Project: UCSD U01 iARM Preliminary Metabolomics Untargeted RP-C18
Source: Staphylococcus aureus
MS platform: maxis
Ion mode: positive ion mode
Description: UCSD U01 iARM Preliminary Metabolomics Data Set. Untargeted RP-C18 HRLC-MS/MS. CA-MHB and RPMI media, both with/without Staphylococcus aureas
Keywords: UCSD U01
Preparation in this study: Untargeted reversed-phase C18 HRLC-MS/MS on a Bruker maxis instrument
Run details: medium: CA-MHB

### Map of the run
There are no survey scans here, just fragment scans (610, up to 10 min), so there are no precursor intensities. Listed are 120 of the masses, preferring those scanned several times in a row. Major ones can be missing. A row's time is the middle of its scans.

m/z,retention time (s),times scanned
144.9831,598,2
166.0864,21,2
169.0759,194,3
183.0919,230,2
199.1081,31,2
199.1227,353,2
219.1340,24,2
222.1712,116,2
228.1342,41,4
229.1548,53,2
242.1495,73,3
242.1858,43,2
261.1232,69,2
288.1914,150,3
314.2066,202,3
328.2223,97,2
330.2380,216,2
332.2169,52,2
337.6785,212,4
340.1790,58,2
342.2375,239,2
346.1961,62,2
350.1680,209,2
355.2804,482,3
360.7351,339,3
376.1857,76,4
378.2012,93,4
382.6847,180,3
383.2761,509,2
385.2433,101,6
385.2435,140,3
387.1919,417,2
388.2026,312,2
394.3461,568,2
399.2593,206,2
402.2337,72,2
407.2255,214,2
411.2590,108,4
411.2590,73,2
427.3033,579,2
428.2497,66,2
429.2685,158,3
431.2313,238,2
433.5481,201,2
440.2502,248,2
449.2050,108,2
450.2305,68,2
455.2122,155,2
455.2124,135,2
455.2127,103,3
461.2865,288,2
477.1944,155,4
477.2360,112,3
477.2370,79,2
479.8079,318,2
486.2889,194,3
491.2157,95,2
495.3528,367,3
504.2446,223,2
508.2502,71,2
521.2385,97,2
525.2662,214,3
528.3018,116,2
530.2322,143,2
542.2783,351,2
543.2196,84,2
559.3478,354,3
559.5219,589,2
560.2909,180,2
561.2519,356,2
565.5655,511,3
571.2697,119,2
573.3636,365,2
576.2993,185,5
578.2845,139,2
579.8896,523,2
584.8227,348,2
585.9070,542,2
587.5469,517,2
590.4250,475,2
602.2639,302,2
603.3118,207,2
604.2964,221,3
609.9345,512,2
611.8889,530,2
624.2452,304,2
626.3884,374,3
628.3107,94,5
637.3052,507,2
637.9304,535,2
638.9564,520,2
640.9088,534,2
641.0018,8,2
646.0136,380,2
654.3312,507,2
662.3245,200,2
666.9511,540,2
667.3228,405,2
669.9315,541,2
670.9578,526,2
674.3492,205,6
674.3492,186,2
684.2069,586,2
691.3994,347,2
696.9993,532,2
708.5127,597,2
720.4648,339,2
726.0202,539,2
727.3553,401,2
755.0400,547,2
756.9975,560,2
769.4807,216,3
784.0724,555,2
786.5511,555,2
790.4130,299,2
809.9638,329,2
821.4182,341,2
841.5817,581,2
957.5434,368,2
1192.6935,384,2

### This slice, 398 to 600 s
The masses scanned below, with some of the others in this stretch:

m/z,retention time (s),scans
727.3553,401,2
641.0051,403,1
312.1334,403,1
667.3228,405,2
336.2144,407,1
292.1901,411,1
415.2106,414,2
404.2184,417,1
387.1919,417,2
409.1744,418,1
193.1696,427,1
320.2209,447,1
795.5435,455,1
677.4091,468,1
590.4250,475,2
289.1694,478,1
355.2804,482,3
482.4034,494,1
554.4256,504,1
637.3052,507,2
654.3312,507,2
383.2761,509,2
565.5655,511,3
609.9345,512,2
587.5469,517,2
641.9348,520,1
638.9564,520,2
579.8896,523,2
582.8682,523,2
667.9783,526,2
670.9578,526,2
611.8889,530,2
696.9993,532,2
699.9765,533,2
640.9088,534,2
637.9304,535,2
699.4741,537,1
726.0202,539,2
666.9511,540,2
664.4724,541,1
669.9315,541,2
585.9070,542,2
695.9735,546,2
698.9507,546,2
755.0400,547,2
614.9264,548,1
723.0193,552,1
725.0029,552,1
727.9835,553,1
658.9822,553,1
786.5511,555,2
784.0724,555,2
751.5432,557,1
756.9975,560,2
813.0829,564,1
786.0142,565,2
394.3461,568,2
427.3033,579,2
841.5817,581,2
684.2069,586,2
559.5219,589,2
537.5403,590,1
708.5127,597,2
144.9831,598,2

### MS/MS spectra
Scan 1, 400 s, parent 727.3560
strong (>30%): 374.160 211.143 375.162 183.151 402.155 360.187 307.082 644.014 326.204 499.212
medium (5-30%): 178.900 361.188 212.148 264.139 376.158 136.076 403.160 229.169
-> Unknown.

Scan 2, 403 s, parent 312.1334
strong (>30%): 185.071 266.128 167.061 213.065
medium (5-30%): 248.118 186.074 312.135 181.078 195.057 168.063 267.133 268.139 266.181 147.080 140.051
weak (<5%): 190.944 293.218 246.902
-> [M+H]+ of C17H17N3O3; best candidate, uncertain: CC(C)C(NC(=O)c1cc2c(cn1)[nH]c1ccccc12)C(=O)O.
Structure candidates for C17H17N3O3 [M+H]+, most likely first:
55% CC(C)C(NC(=O)c1cc2c(cn1)[nH]c1ccccc12)C(=O)O
5% CC(C)C(NC(=O)c1nccc2c1[nH]c1ccccc12)C(=O)O (in silico)
40% none of these
Annotated peaks:
312.135 C17H18N3O3+ (precursor)
266.128 C16H16N3O+ loss of CH2O2
248.118 C16H14N3+ loss of CH2O2 + H2O
213.065 C12H9N2O2+ loss of C5H9NO
195.057 C12H7N2O+
185.071 C11H9N2O+
181.078 C12H9N2+
167.061 C11H7N2+
147.080 C10H11O+
140.051 C10H6N+

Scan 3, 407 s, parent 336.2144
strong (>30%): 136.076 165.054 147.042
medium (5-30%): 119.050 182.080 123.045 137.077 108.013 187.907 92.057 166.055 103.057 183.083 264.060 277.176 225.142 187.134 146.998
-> [M+H]+ of C19H29NO4, probably C10:0 N-Acyl Tyrosine, CCCCCCCCCC(=O)NC(Cc1ccc(O)cc1)C(=O)O. Likely class: Carboxylic acids and derivatives.
Structure candidates for C19H29NO4 [M+H]+, most likely first:
81% C10:0 N-Acyl Tyrosine, CCCCCCCCCC(=O)NC(Cc1ccc(O)cc1)C(=O)O
19% none of these
Annotated peaks:
187.134 C10H19O3+
182.080 C9H12NO3+ (*NC(Cc1ccc(O)cc1)C(=O)O)
165.054 C9H9O3+ (*C(Cc1ccc(O)cc1)C(=O)O)
136.076 C8H10NO+ tyrosine immonium
123.045 C7H7O2+
119.050 C8H7O+

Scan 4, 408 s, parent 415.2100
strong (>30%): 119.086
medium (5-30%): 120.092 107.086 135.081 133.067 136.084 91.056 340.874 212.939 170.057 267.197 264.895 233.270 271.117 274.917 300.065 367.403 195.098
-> [M+Na]+ of C22H32O6; best candidate, uncertain: CC(=O)OCC(=CC(=O)O)CCC1C(C=O)=CC(O)C2C(C)(C)CCCC12C. Likely class: Prenol lipids.
Structure candidates for C22H32O6 [M+Na]+, most likely first:
52% CC(=O)OCC(=CC(=O)O)CCC1C(C=O)=CC(O)C2C(C)(C)CCCC12C
48% none of these
Annotated peaks:
195.098 C9H16NaO3+
135.081 C9H11O+
133.067 C9H9O+
119.086 C9H11+
107.086 C8H11+
91.056 C7H7+

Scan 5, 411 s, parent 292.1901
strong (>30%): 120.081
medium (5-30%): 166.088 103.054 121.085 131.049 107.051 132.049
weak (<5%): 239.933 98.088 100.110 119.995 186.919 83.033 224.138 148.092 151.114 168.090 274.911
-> Tentatively Phe-C8:0, CCCCCCCC(=O)NC(Cc1ccccc1)C(=O)O or a related isomer (C17H25NO3, [M+H]+). Likely class: Carboxylic acids and derivatives.
Structure candidates for C17H25NO3 [M+H]+, most likely first:
38% Phe-C8:0, CCCCCCCC(=O)NC(Cc1ccccc1)C(=O)O
4% 2-[(3-ethyl-4-methylpentanoyl)amino]-3-phenylpropanoic acid, CCC(CC(=O)NC(Cc1ccccc1)C(=O)O)C(C)C
58% none of these
Annotated peaks:
166.088 C9H12NO2+
151.114 C10H15O+
131.049 C9H7O+
120.081 C8H10N+
107.051 C7H7O+
103.054 C8H7+

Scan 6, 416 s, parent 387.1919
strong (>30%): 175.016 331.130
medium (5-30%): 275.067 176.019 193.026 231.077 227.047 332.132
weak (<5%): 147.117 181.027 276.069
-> Ion formula probably C19H32O6P+.
Structure candidates for C19H31O6P [M+H]+, most likely first:
18% CC(C)(C)c1ccc(OP2(=O)OCC(CO)(CO)CO2)c(C(C)(C)C)c1 (in silico)
82% none of these
Annotated peaks:
331.130 C15H24O6P+ loss of C4H8
275.067 C11H16O6P+
231.077 C10H16O4P+
227.047 C10H12O4P+
193.026 C6H10O5P+
175.016 C6H8O4P+
147.117 C11H15+

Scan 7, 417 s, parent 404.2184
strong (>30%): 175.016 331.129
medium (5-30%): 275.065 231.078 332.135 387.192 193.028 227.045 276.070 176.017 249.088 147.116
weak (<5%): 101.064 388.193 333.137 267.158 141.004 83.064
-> Ion formula probably C19H35NO6P+.
Structure candidates for C19H31O6P [M+NH4]+, most likely first:
16% CC(C)(C)c1ccc(OP2(=O)OCC(CO)(CO)CO2)c(C(C)(C)C)c1 (in silico)
84% none of these
Annotated peaks:
387.192 C19H32O6P+ loss of NH3
331.129 C15H24O6P+ loss of C4H11N
249.088 C10H18O5P+
231.078 C10H16O4P+
175.016 C6H8O4P+
147.116 C11H15+

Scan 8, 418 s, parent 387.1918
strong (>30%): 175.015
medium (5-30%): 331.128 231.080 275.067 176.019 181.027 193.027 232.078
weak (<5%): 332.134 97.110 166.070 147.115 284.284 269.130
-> Ion formula probably C19H32O6P+.
Structure candidates for C19H31O6P [M+H]+, most likely first:
18% CC(C)(C)c1ccc(OP2(=O)OCC(CO)(CO)CO2)c(C(C)(C)C)c1 (in silico)
82% none of these
Annotated peaks:
331.128 C15H24O6P+ loss of C4H8
275.067 C11H16O6P+
231.080 C10H16O4P+
193.027 C6H10O5P+
175.015 C6H8O4P+

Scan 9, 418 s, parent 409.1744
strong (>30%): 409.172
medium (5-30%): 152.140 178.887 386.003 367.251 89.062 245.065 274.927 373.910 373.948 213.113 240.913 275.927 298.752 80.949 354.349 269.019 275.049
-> Ion formula probably C21H26N2NaO5+. Another ion of the same compound would help confirm this.

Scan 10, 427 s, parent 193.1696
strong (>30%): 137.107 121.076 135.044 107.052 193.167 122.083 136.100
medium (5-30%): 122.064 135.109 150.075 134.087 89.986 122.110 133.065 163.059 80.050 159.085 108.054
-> C12H21N2+; most likely C12H20N2 as [M+H]+. No structure assigned.
Annotated peaks:
137.107 C8H13N2+ loss of C4H8
121.076 C7H9N2+ loss of C5H12
80.050 C5H6N+

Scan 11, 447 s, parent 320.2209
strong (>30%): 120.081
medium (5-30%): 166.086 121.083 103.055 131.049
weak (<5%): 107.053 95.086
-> [M+H]+ of Phe-C10:0 (C19H29NO3); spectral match. C(CCC)CCCCCC(=O)NC(Cc1ccccc1)C(=O)O Regioisomers cannot be ruled out by MS2.
Annotated peaks:
166.086 C9H12NO2+ (*NC(Cc1ccccc1)C(=O)O)
131.049 C9H7O+
120.081 C8H10N+ phenylalanine immonium
103.055 C8H7+
95.086 C7H11+

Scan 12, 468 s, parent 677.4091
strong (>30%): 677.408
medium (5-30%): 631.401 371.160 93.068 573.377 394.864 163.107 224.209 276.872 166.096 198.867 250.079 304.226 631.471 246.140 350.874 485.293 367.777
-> Neutral losses: CH2O2 to 631.401. By mass alone: 163.107 C6H15N2O3+.

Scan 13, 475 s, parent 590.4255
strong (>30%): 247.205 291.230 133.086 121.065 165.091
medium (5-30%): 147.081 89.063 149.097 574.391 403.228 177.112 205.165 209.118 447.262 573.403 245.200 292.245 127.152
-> [M+NH4]+ of C31H56O9, probably CCCCCCCCCc1ccc(OCCOCCOCCOCCOCCOCCOCCOCCO)cc1.
Structure candidates for C31H56O9 [M+NH4]+, most likely first:
71% CCCCCCCCCc1ccc(OCCOCCOCCOCCOCCOCCOCCOCCO)cc1
29% none of these
Annotated peaks:
574.391 C30H56NO9+ loss of CH4
573.403 C31H57O9+ loss of NH3
447.262 C22H39O9+ (*c1ccc(OCCOCCOCCOCCOCCOCCOCCOCCO)cc1)
291.230 C19H31O2+ (*CCOCCOc1ccc(CCCCCCCCC)cc1)
247.205 C17H27O+ (*CCOc1ccc(CCCCCCCCC)cc1)
209.118 C12H17O3+
165.091 C10H13O2+
149.097 C10H13O+
147.081 C10H11O+
121.065 C8H9O+

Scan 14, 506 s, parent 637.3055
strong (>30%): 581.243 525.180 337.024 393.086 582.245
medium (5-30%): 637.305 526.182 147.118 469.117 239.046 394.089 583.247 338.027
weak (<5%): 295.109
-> Ion formula probably C33H51O8P2+.
Annotated peaks:
637.305 C33H51O8P2+ (precursor)
581.243 C29H43O8P2+ loss of C4H8
525.180 C25H35O8P2+
469.117 C21H27O8P2+
393.086 C15H23O8P2+
147.118 C11H15+

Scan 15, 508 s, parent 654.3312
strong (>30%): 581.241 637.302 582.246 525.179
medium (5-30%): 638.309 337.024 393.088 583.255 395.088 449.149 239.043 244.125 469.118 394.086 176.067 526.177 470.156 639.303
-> Ion formula probably C33H54NO8P2+. The call may need more than this one scan.
Annotated peaks:
638.309 C32H50NO8P2+ loss of CH4
637.302 C33H51O8P2+ loss of NH3
583.255 C29H45O8P2+ loss of C4H9N
581.241 C29H43O8P2+ loss of C4H11N
526.177 C24H34NO8P2+
525.179 C25H35O8P2+
470.156 C21H30NO7P2+
469.118 C21H27O8P2+
449.149 C19H31O8P2+
394.086 C14H22NO8P2+
393.088 C15H23O8P2+

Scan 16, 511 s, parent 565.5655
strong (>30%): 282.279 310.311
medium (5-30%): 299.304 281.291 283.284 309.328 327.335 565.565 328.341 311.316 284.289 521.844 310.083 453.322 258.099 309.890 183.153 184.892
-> Likely N-[2-(hexadecanoylamino)ethyl]octadecanamide, CCCCCCCCCCCCCCCCCC(=O)NCCNC(=O)CCCCCCCCCCCCCCC or a close isomer (C36H72N2O2, [M+H]+). Likely class: Fatty Acyls. A better scan would help confirm this.
Annotated peaks:
565.565 C36H73N2O2+ (precursor)
327.335 C20H43N2O+
310.311 C20H40NO+
309.328 C20H41N2+
299.304 C18H39N2O+
282.279 C18H36NO+

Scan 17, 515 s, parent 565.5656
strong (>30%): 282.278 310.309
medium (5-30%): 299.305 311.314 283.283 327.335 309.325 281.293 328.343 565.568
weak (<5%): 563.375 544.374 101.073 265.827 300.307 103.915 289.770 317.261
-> Likely N-[2-(hexadecanoylamino)ethyl]octadecanamide, CCCCCCCCCCCCCCCCCC(=O)NCCNC(=O)CCCCCCCCCCCCCCC or a close isomer (C36H72N2O2, [M+H]+).
Annotated peaks:
565.568 C36H73N2O2+ (precursor)
327.335 C20H43N2O+
310.309 C20H40NO+
309.325 C20H41N2+
299.305 C18H39N2O+
282.278 C18H36NO+
281.293 C18H37N2+
101.073 C4H9N2O+

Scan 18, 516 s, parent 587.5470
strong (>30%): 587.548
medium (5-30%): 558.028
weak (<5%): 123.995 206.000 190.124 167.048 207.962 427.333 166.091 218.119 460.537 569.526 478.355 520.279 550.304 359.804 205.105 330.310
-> Composition C36H72N2NaO2+; not identified further. Another ion of the same compound would help confirm this.

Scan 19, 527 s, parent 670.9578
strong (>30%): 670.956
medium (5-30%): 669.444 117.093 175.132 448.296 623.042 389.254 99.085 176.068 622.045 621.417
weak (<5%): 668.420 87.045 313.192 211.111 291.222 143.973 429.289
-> By mass alone: 117.093 C6H13O2+, 87.045 C4H7O2+.

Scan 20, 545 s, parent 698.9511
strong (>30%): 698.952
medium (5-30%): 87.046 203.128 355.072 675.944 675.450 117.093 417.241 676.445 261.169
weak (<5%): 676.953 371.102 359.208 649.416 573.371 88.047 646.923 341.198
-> Likely siloxane background ion. A better scan would help confirm this.

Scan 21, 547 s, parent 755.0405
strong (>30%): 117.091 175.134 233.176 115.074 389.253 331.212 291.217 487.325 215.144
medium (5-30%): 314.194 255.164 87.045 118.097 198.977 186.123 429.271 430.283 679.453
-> By mass alone: 87.045 C4H7O2+.

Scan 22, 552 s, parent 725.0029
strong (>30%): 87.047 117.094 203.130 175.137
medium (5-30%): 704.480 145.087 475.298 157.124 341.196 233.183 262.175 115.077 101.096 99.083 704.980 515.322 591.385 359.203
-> By mass alone: 115.077 C6H11O2+.

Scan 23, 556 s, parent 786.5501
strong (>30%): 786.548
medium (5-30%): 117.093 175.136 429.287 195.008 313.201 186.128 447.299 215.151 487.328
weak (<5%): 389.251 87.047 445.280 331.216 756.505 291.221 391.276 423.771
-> By mass alone: 117.093 C6H13O2+.

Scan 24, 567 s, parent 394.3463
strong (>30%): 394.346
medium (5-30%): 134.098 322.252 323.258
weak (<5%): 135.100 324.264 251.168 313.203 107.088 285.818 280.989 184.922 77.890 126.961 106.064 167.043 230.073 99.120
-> C28H44N+; most likely C28H43N as [M+H]+. No structure assigned. A better scan would help confirm this.
Annotated peaks:
394.346 C28H44N+ (precursor)
322.252 C23H32N+ loss of C5H12
134.098 C9H12N+

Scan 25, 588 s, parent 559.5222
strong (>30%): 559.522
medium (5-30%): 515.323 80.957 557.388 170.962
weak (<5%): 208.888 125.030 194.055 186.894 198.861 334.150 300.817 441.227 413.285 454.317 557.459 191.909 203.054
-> Composition C34H68N2NaO2+; not identified further. Another ion of the same compound would help confirm this.

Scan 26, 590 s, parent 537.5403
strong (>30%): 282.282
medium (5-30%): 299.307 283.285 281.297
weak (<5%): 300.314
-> Tentatively N-[2-(hexadecanoylamino)ethyl]hexadecanamide, CCCCCCCCCCCCCCCC(=O)NCCNC(=O)CCCCCCCCCCCCCCC or a related isomer (C34H68N2O2, [M+H]+). Likely class: Fatty Acyls.
Annotated peaks:
299.307 C18H39N2O+
282.282 C18H36NO+
281.297 C18H37N2+

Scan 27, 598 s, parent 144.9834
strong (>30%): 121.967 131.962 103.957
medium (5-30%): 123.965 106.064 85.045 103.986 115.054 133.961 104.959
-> Likely inorganic or metal-containing ion.

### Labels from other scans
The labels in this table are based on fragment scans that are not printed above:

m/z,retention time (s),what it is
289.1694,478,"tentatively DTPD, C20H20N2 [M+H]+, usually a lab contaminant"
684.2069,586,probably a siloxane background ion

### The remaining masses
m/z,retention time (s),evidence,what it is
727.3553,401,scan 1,no label
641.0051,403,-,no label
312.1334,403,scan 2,"tentatively CC(C)C(NC(=O)c1cc2c(cn1)[nH]c1ccccc12)C(=O)O, C17H17N3O3 [M+H]+"
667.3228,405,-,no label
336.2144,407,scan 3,"likely C10:0 N-Acyl Tyrosine, C19H29NO4 [M+H]+"
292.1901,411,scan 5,"tentatively Phe-C8:0 or an isomer, C17H25NO3 [M+H]+"
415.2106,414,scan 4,"tentatively CC(=O)OCC(=CC(=O)O)CCC1C(C=O)=CC(O)C2C(C)(C)CCCC12C, C22H32O6 [M+Na]+"
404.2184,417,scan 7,tentatively C19H35NO6P+
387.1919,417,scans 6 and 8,tentatively C19H32O6P+
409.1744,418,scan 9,tentatively C21H26N2NaO5+
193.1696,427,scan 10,probably C12H20N2 [M+H]+
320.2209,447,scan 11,"putatively Phe-C10:0, C19H29NO3 [M+H]+"
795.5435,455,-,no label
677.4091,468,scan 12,no label
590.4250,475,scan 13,"likely CCCCCCCCCc1ccc(OCCOCCOCCOCCOCCOCCOCCOCCO)cc1, C31H56O9 [M+NH4]+, usually a lab contaminant"
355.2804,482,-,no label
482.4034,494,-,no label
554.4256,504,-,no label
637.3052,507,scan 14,tentatively C33H51O8P2+
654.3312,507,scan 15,tentatively C33H54NO8P2+
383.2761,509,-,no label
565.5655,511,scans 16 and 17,"likely N-[2-(hexadecanoylamino)ethyl]octadecanamide or an isomer, C36H72N2O2 [M+H]+, usually a lab contaminant"
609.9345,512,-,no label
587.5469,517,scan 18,probably C36H72N2NaO2+
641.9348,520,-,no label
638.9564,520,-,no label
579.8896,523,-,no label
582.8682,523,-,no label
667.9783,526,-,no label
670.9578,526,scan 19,no label
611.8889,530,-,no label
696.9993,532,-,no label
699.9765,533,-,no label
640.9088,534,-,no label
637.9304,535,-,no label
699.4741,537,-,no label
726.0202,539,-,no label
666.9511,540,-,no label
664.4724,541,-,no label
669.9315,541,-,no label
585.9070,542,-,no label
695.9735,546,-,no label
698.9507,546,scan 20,probably a siloxane background ion
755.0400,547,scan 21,no label
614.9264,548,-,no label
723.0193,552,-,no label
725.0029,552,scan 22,no label
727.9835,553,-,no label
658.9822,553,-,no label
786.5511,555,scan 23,no label
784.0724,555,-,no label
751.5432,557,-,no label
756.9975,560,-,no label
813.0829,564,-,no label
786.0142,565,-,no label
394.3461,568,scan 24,probably C28H43N [M+H]+
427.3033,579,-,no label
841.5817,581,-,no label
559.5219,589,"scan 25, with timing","probably [M+Na]+ of the molecule that gives 537.5403 (tentatively N-[2-(hexadecanoylamino)ethyl]hexadecanamide or an isomer), usually a lab contaminant"
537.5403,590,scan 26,"tentatively N-[2-(hexadecanoylamino)ethyl]hexadecanamide or an isomer, C34H68N2O2 [M+H]+, usually a lab contaminant"
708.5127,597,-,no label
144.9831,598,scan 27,probably an inorganic or metal-containing ion

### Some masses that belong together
- At 590 s, 2 masses probably come from one molecule, tentatively N-[2-(hexadecanoylamino)ethyl]hexadecanamide or an isomer (C34H68N2O2), usually a lab contaminant: 537.5403 [M+H]+ and 559.5219 [M+Na]+.